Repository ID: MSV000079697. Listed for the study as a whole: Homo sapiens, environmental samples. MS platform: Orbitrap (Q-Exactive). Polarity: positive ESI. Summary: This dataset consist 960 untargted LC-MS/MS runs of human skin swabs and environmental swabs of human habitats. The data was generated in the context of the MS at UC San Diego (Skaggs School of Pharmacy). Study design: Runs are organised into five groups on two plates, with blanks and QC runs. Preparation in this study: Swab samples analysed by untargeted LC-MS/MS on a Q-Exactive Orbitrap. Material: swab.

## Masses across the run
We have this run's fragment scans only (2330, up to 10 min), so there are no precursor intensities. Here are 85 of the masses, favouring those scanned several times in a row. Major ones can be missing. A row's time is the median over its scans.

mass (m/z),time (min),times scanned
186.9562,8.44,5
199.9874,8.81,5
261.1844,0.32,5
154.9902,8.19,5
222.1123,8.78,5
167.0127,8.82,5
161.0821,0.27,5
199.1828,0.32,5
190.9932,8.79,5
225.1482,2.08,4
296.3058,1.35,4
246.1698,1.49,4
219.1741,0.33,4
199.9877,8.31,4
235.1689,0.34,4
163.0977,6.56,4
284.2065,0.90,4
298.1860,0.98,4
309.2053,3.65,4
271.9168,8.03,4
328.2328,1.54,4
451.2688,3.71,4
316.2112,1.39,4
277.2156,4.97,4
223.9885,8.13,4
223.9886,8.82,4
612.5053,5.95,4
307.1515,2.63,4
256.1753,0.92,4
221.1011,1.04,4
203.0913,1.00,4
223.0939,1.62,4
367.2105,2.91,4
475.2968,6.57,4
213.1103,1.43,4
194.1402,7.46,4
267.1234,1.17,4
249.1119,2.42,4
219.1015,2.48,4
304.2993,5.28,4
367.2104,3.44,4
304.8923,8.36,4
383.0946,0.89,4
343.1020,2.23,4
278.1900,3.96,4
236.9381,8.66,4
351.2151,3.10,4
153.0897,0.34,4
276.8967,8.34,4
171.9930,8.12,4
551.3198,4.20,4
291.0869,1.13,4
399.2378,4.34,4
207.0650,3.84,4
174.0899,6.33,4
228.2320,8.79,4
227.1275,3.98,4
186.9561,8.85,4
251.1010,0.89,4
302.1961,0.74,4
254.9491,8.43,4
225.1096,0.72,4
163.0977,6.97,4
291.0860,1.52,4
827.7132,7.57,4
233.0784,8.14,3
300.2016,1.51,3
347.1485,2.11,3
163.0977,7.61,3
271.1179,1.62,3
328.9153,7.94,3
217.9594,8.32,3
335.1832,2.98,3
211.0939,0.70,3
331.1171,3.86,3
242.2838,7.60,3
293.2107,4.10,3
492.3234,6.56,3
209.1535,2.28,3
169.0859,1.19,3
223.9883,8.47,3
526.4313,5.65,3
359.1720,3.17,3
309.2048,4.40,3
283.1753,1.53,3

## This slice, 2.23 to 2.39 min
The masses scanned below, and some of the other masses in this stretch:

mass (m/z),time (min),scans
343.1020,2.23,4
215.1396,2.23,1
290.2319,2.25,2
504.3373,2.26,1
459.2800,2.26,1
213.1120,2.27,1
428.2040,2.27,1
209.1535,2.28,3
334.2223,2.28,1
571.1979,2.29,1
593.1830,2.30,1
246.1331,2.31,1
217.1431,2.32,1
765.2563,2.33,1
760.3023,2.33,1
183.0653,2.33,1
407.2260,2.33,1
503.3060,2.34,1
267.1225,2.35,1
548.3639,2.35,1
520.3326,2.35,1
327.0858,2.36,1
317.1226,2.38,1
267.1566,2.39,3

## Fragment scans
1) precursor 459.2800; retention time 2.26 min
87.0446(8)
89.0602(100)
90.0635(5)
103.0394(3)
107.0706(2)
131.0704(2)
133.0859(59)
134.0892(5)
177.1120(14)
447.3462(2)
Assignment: Level 3: C20H42O11 | [M+H]+ | decaethylene glycol or isomer | OCCOCCOCCOCCOCCOCCOCCOCCOCCOCCO. Belongs to Organic oxygen compounds > Organooxygen compounds.
Peak formulas, by exact mass:
87.0446 = C4H7O2+
89.0602 = C4H9O2+
107.0706 = C4H11O3+
131.0704 = C6H11O3+
133.0859 = C6H13O3+
177.1120 = C8H17O4+

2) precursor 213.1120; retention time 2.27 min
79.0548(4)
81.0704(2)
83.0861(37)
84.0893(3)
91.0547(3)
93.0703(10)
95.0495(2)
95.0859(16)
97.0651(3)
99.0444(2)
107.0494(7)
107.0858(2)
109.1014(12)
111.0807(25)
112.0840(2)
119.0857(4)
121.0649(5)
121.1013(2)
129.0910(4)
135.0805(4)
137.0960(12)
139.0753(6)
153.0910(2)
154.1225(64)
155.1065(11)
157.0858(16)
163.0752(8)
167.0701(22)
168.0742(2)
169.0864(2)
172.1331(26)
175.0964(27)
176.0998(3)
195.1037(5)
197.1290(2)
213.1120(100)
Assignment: Ion formula C11H17O4+; adduct and structure open.
Candidates for C11H16O4 [M+H]+, with the chance of each:
8-oxo-8-prop-2-ynoxyoctanoic acid, C#CCOC(=O)CCCCCCC(=O)O: 0.20
other: 0.80
Peak formulas, by exact mass:
79.0548 = C6H7+
83.0861 = C6H11+
93.0703 = C7H9+
95.0859 = C7H11+
97.0651 = C6H9O+
107.0494 = C7H7O+
109.1014 = C8H13+
111.0807 = C7H11O+
119.0857 = C9H11+ (C2H6O4 lost)
121.0649 = C8H9O+ (C3H8O3 lost)
129.0910 = C7H13O2+ (C4H4O2 lost)
135.0805 = C9H11O+ (C2H6O3 lost)
137.0960 = C9H13O+ (C2H4O3 lost)
139.0753 = C8H11O2+ (C3H6O2 lost)
155.1065 = C9H15O2+ (C2H2O2 lost)
157.0858 = C8H13O3+ (C3H4O lost)
163.0752 = C10H11O2+
167.0701 = C9H11O3+ (C2H6O lost)
175.0964 = C8H15O4+ (C3H2 lost)
213.1120 = C11H17O4+ (precursor)

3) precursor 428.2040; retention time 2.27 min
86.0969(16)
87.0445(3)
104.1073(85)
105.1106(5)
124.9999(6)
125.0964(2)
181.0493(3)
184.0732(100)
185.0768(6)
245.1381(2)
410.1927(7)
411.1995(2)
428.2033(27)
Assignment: Probably LPC 9:1;O2, C17H34NO9P, as [M+H]+.
Peak formulas, by exact mass:
86.0969 = C5H12N+
104.1073 = C5H14NO+
124.9999 = C2H6O4P+
184.0732 = C5H15NO4P+
410.1927 = C17H33NO8P+ (H2O lost)
428.2033 = C17H35NO9P+ (precursor)

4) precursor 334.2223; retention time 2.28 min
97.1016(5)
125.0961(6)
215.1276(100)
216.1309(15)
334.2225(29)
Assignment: Ion formula C16H32NO6+; adduct and structure open. A better scan would help confirm this.
Peak formulas, by exact mass:
97.1016 = C7H13+
215.1276 = C11H19O4+
334.2225 = C16H32NO6+ (precursor)

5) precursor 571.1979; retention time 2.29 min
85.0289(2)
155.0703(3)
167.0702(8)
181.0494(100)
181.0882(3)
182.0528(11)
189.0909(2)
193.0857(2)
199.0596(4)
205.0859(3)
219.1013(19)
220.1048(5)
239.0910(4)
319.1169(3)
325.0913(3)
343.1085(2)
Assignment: Likely formula C26H34O14 ([M+H]+, ion C26H35O14+).
Peak formulas, by exact mass:
167.0702 = C9H11O3+
181.0494 = C9H9O4+
219.1013 = C13H15O3+

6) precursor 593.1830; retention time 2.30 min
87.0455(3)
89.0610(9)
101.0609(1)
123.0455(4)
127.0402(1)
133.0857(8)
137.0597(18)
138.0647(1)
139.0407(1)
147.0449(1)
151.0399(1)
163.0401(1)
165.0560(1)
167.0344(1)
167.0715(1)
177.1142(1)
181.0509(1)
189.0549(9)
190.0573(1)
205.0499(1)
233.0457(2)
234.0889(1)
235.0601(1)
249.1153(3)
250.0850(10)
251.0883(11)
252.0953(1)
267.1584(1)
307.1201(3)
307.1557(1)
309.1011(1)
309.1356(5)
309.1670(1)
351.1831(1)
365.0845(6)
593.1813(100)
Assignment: Likely formula C26H34O14 ([M+Na]+, ion C26H34NaO14+).
Candidates for C26H34O14 [M+Na]+, with the chance of each:
COc1cc(C(=O)OCC2OC(Oc3c(OC)cc(CC(O)CO)cc3OC)C(O)C(O)C2O)cc(OC)c1O (in silico): 0.12
other: 0.88
Peak formulas, by exact mass:
127.0402 = C6H7O3+
133.0857 = C6H13O3+
137.0597 = C8H9O2+
147.0449 = C9H7O2+
151.0399 = C8H7O3+
163.0401 = C9H7O3+
167.0344 = C8H7O4+
167.0715 = C9H11O3+
189.0549 = C11H9O3+
205.0499 = C11H9O4+
233.0457 = C12H9O5+
235.0601 = C12H11O5+
250.0850 = C13H14O5+•
251.0883 = C11H16NaO5+
307.1557 = C17H23O5+
309.1670 = C15H26NaO5+
365.0845 = C15H18NaO9+
593.1813 = C26H34NaO14+ (precursor)

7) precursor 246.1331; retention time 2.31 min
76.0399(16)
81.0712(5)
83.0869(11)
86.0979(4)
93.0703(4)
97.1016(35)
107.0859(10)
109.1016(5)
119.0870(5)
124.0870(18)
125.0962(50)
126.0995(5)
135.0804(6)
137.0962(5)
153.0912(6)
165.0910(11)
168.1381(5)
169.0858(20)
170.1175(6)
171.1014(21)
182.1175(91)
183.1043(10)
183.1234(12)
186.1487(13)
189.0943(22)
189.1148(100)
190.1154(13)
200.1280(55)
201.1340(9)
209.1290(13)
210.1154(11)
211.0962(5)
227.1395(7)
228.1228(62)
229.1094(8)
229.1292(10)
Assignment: Likely formula C11H19NO5 ([M+H]+, ion C11H20NO5+). Class: Carboxylic acids and derivatives.
Candidates for C11H19NO5 [M+H]+, with the chance of each:
9-(carboxymethylamino)-9-oxononanoic acid, O=C(O)CCCCCCCC(=O)NCC(=O)O (in silico): 0.22
other: 0.78
Peak formulas, by exact mass:
76.0399 = C2H6NO2+
93.0703 = C7H9+
97.1016 = C7H13+
107.0859 = C8H11+
109.1016 = C8H13+
135.0804 = C9H11O+
137.0962 = C9H13O+
153.0912 = C9H13O2+ (C2H7NO3 lost)
165.0910 = C10H13O2+
168.1381 = C10H18NO+ (CH2O4 lost)
169.0858 = C9H13O3+ (C2H7NO2 lost)
170.1175 = C9H16NO2+ (C2H4O3 lost)
171.1014 = C9H15O3+ (C2H5NO2 lost)
182.1175 = C10H16NO2+ (CH2O2 + H2O lost)
200.1280 = C10H18NO3+ (CH2O2 lost)
211.0962 = C11H15O4+ (H2O + NH3 lost)
228.1228 = C11H18NO4+ (H2O lost)

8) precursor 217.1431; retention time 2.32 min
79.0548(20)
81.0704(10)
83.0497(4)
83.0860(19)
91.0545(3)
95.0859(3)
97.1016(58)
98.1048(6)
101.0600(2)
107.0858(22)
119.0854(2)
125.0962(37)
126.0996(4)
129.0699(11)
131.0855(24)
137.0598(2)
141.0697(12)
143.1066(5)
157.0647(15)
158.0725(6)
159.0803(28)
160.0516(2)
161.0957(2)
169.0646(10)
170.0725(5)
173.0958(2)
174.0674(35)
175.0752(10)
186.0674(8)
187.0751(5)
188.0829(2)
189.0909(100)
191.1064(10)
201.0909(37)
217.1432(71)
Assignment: Likely formula C11H20O4 ([M+H]+, ion C11H21O4+).

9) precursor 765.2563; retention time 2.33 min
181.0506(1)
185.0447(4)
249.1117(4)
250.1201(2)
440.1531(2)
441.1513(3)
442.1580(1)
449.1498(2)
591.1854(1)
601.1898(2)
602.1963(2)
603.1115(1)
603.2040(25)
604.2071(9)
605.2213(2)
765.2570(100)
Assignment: [M+Na]+, C34H46O18, COc1cc(C2OCC3C(c4cc(OC)c(OC5OC(CO)C(O)C(O)C5O)c(OC)c4)OCC23)cc(OC)c1OC1OC(CO)C(O)C(O)C1O, Eleutheroside E [level 2] Regioisomers cannot be ruled out by MS2. Class: Lignans, neolignans and related compounds > Lignan glycosides.
Peak formulas, by exact mass:
185.0447 = C8H9O5+
441.1513 = C22H26NaO8+
601.1898 = C28H34NaO13+
603.2040 = C28H36NaO13+
765.2570 = C34H46NaO18+ (precursor)

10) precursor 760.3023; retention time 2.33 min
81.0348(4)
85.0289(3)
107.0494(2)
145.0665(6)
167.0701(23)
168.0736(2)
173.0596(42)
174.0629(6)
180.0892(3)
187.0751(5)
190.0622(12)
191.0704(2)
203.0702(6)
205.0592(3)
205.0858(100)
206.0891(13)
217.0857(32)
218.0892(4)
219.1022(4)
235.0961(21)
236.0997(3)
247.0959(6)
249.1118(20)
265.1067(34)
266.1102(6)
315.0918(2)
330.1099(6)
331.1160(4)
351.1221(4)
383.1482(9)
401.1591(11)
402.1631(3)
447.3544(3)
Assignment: Elutes with scan 9, and the two masses fit one molecule, C34H46O18, as [M+Na]+ there and [M+NH4]+ here. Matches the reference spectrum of Eleutheroside E. Formula C34H46O18, ion [M+NH4]+, structure COc1cc(C2OCC3C(c4cc(OC)c(OC5OC(CO)C(O)C(O)C5O)c(OC)c4)OCC23)cc(OC)c1OC1OC(CO)C(O)C(O)C1O. Stereochemistry is not determined. (Lignans, neolignans and related compounds / Lignan glycosides).
Peak formulas, by exact mass:
85.0289 = C4H5O2+
107.0494 = C7H7O+
167.0701 = C9H11O3+
173.0596 = C11H9O2+
187.0751 = C12H11O2+
190.0622 = C11H10O3+•
191.0704 = C11H11O3+
203.0702 = C12H11O3+
205.0858 = C12H13O3+
217.0857 = C13H13O3+
219.1022 = C13H15O3+
235.0961 = C13H15O4+
247.0959 = C14H15O4+
265.1067 = C14H17O5+
351.1221 = C21H19O5+
383.1482 = C22H23O6+
401.1591 = C22H25O7+

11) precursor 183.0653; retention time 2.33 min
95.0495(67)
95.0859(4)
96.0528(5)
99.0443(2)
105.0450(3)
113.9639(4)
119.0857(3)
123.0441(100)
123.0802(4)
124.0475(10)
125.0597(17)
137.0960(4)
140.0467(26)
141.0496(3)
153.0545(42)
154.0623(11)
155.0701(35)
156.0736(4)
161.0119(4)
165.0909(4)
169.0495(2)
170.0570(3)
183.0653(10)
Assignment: Likely formula C9H10O4 ([M+H]+, ion C9H11O4+).
Candidates for C9H10O4 [M+H]+, with the chance of each:
Syringaldehyde, COc1cc(C=O)cc(OC)c1O: 0.29
5-hydroxy-2,4-dimethoxybenzaldehyde, COc1cc(OC)c(C=O)cc1O: 0.03
4-hydroxy-2,5-dimethoxybenzaldehyde, COc1cc(C=O)c(OC)cc1O: 0.03
other: 0.65
Peak formulas, by exact mass:
95.0495 = C6H7O+ (C3H4O3 lost)
123.0441 = C7H7O2+ (C2H4O2 lost)
125.0597 = C7H9O2+ (C2H2O2 lost)
140.0467 = C7H8O3+•
153.0545 = C8H9O3+ (CH2O lost)
154.0623 = C8H10O3+•
155.0701 = C8H11O3+ (CO lost)
183.0653 = C9H11O4+ (precursor)

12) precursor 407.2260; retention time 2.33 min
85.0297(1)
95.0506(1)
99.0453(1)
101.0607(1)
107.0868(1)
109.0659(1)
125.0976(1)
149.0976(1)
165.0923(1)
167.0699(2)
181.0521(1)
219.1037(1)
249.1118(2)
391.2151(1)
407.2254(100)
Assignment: Ion formula C17H36NaO9+; adduct and structure open. This ion alone may not settle the call.

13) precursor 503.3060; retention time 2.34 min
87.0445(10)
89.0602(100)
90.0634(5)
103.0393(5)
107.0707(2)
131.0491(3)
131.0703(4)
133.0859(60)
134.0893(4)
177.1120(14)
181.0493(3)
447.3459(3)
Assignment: [M+H]+ of undecaethylene glycol (C22H46O12); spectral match. OCCOCCOCCOCCOCCOCCOCCOCCOCCOCCOCCO A positional isomer or stereoisomer could give the same spectrum. (Organic oxygen compounds > Organooxygen compounds).
Peak formulas, by exact mass:
87.0445 = C4H7O2+
89.0602 = C4H9O2+
107.0707 = C4H11O3+
131.0703 = C6H11O3+
133.0859 = C6H13O3+
177.1120 = C8H17O4+

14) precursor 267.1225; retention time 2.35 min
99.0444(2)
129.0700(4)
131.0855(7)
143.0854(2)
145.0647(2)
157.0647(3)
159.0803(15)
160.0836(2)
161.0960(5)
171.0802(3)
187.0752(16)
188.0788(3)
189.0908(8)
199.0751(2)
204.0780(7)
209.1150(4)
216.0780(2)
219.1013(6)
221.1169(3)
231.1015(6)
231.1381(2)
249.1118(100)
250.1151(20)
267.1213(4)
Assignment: Likely formula C14H18O5 ([M+H]+, ion C14H19O5+).
Peak formulas, by exact mass:
131.0855 = C10H11+
159.0803 = C11H11O+
161.0960 = C11H13O+
187.0752 = C12H11O2+
189.0908 = C12H13O2+ (C2H6O3 lost)
219.1013 = C13H15O3+ (CH4O2 lost)
231.1015 = C14H15O3+ (2 H2O lost)
249.1118 = C14H17O4+ (H2O lost)
267.1213 = C14H19O5+ (precursor)

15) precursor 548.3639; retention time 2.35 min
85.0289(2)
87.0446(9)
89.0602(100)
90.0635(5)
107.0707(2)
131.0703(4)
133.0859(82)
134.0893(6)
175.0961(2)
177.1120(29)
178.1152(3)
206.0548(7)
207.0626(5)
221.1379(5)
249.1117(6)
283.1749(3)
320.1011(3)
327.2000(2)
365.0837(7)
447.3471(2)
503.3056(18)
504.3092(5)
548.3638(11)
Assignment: Likely formula C24H50O12 ([M+NH4]+, ion C24H54NO12+). Class: Organooxygen compounds.
Candidates for C24H50O12 [M+NH4]+, with the chance of each:
CCOCCOCCOCCOCCOCCOCCOCCOCCOCCOCCOCCO (in silico): 0.13
other: 0.87
Peak formulas, by exact mass:
87.0446 = C4H7O2+
89.0602 = C4H9O2+
133.0859 = C6H13O3+
177.1120 = C8H17O4+
221.1379 = C10H21O5+
249.1117 = C14H17O4+
503.3056 = C22H47O12+ (C2H7N lost)
548.3638 = C24H54NO12+ (precursor)

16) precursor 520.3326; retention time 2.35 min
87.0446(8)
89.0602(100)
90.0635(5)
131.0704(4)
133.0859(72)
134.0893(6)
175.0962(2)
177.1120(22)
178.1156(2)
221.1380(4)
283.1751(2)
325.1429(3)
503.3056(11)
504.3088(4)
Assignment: Appears at about the same time as scan 13, and together they fit one molecule, C22H46O12, as [M+H]+ there and [M+NH4]+ here. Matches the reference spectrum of undecaethylene glycol. Formula C22H46O12, ion [M+NH4]+, structure OCCOCCOCCOCCOCCOCCOCCOCCOCCOCCOCCO. (Organic oxygen compounds / Organooxygen compounds).
Peak formulas, by exact mass:
87.0446 = C4H7O2+
89.0602 = C4H9O2+
131.0704 = C6H11O3+
133.0859 = C6H13O3+
175.0962 = C8H15O4+
177.1120 = C8H17O4+
221.1380 = C10H21O5+
503.3056 = C22H47O12+ (NH3 lost)

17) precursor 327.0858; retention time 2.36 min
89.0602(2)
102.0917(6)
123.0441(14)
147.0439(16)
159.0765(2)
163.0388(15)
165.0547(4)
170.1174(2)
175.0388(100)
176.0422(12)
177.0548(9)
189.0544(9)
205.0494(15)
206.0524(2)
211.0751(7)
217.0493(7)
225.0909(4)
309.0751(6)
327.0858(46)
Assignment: Ion formula C18H15O6+; adduct and structure open. Class: Flavonoids.
Peak formulas, by exact mass:
123.0441 = C7H7O2+
147.0439 = C9H7O2+
163.0388 = C9H7O3+
165.0547 = C9H9O3+
175.0388 = C10H7O3+
177.0548 = C10H9O3+
189.0544 = C11H9O3+
205.0494 = C11H9O4+
211.0751 = C14H11O2+
217.0493 = C12H9O4+
309.0751 = C18H13O5+ (H2O lost)
327.0858 = C18H15O6+ (precursor)

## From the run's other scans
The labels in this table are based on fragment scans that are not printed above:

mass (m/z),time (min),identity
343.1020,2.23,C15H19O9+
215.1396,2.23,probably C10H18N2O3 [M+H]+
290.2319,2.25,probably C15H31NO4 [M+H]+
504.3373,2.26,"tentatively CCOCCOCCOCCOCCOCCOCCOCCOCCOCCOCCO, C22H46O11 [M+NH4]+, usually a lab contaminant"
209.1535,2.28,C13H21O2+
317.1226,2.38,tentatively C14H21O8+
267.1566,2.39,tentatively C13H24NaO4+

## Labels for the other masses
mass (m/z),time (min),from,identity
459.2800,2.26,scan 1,"tentatively decaethylene glycol or an isomer, C20H42O11 [M+H]+, usually a lab contaminant"
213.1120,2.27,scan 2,C11H17O4+
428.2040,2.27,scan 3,"likely LPC 9:1;O2, C17H34NO9P [M+H]+"
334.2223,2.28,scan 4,probably C16H32NO6+
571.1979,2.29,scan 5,probably C26H34O14 [M+H]+
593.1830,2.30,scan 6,probably C26H34O14 [M+Na]+
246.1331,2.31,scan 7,probably C11H19NO5 [M+H]+
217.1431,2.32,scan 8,probably C11H20O4 [M+H]+
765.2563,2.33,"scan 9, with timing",probably [M+Na]+ of the molecule that gives 760.3023 (putatively Eleutheroside E or an isomer)
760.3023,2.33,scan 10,"putatively Eleutheroside E or an isomer, C34H46O18 [M+NH4]+"
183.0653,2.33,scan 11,probably C9H10O4 [M+H]+
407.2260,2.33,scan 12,probably C17H36NaO9+
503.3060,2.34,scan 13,"putatively undecaethylene glycol, C22H46O12 [M+H]+, usually a lab contaminant"
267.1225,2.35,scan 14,probably C14H18O5 [M+H]+
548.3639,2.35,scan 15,"probably C24H50O12 [M+NH4]+, in a PEG-type series, so probably a contaminant"
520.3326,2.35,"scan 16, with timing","probably [M+NH4]+ of the molecule that gives 503.3060 (putatively undecaethylene glycol), usually a lab contaminant"
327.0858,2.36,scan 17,C18H15O6+

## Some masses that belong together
- At 2.33 min, 2 masses probably come from one molecule, putatively Eleutheroside E or an isomer (C34H46O18): 760.3023 [M+NH4]+ and 765.2563 [M+Na]+.
- At 2.34 min, 2 masses probably come from one molecule, putatively undecaethylene glycol (C22H46O12), usually a lab contaminant: 503.3060 [M+H]+ and 520.3326 [M+NH4]+.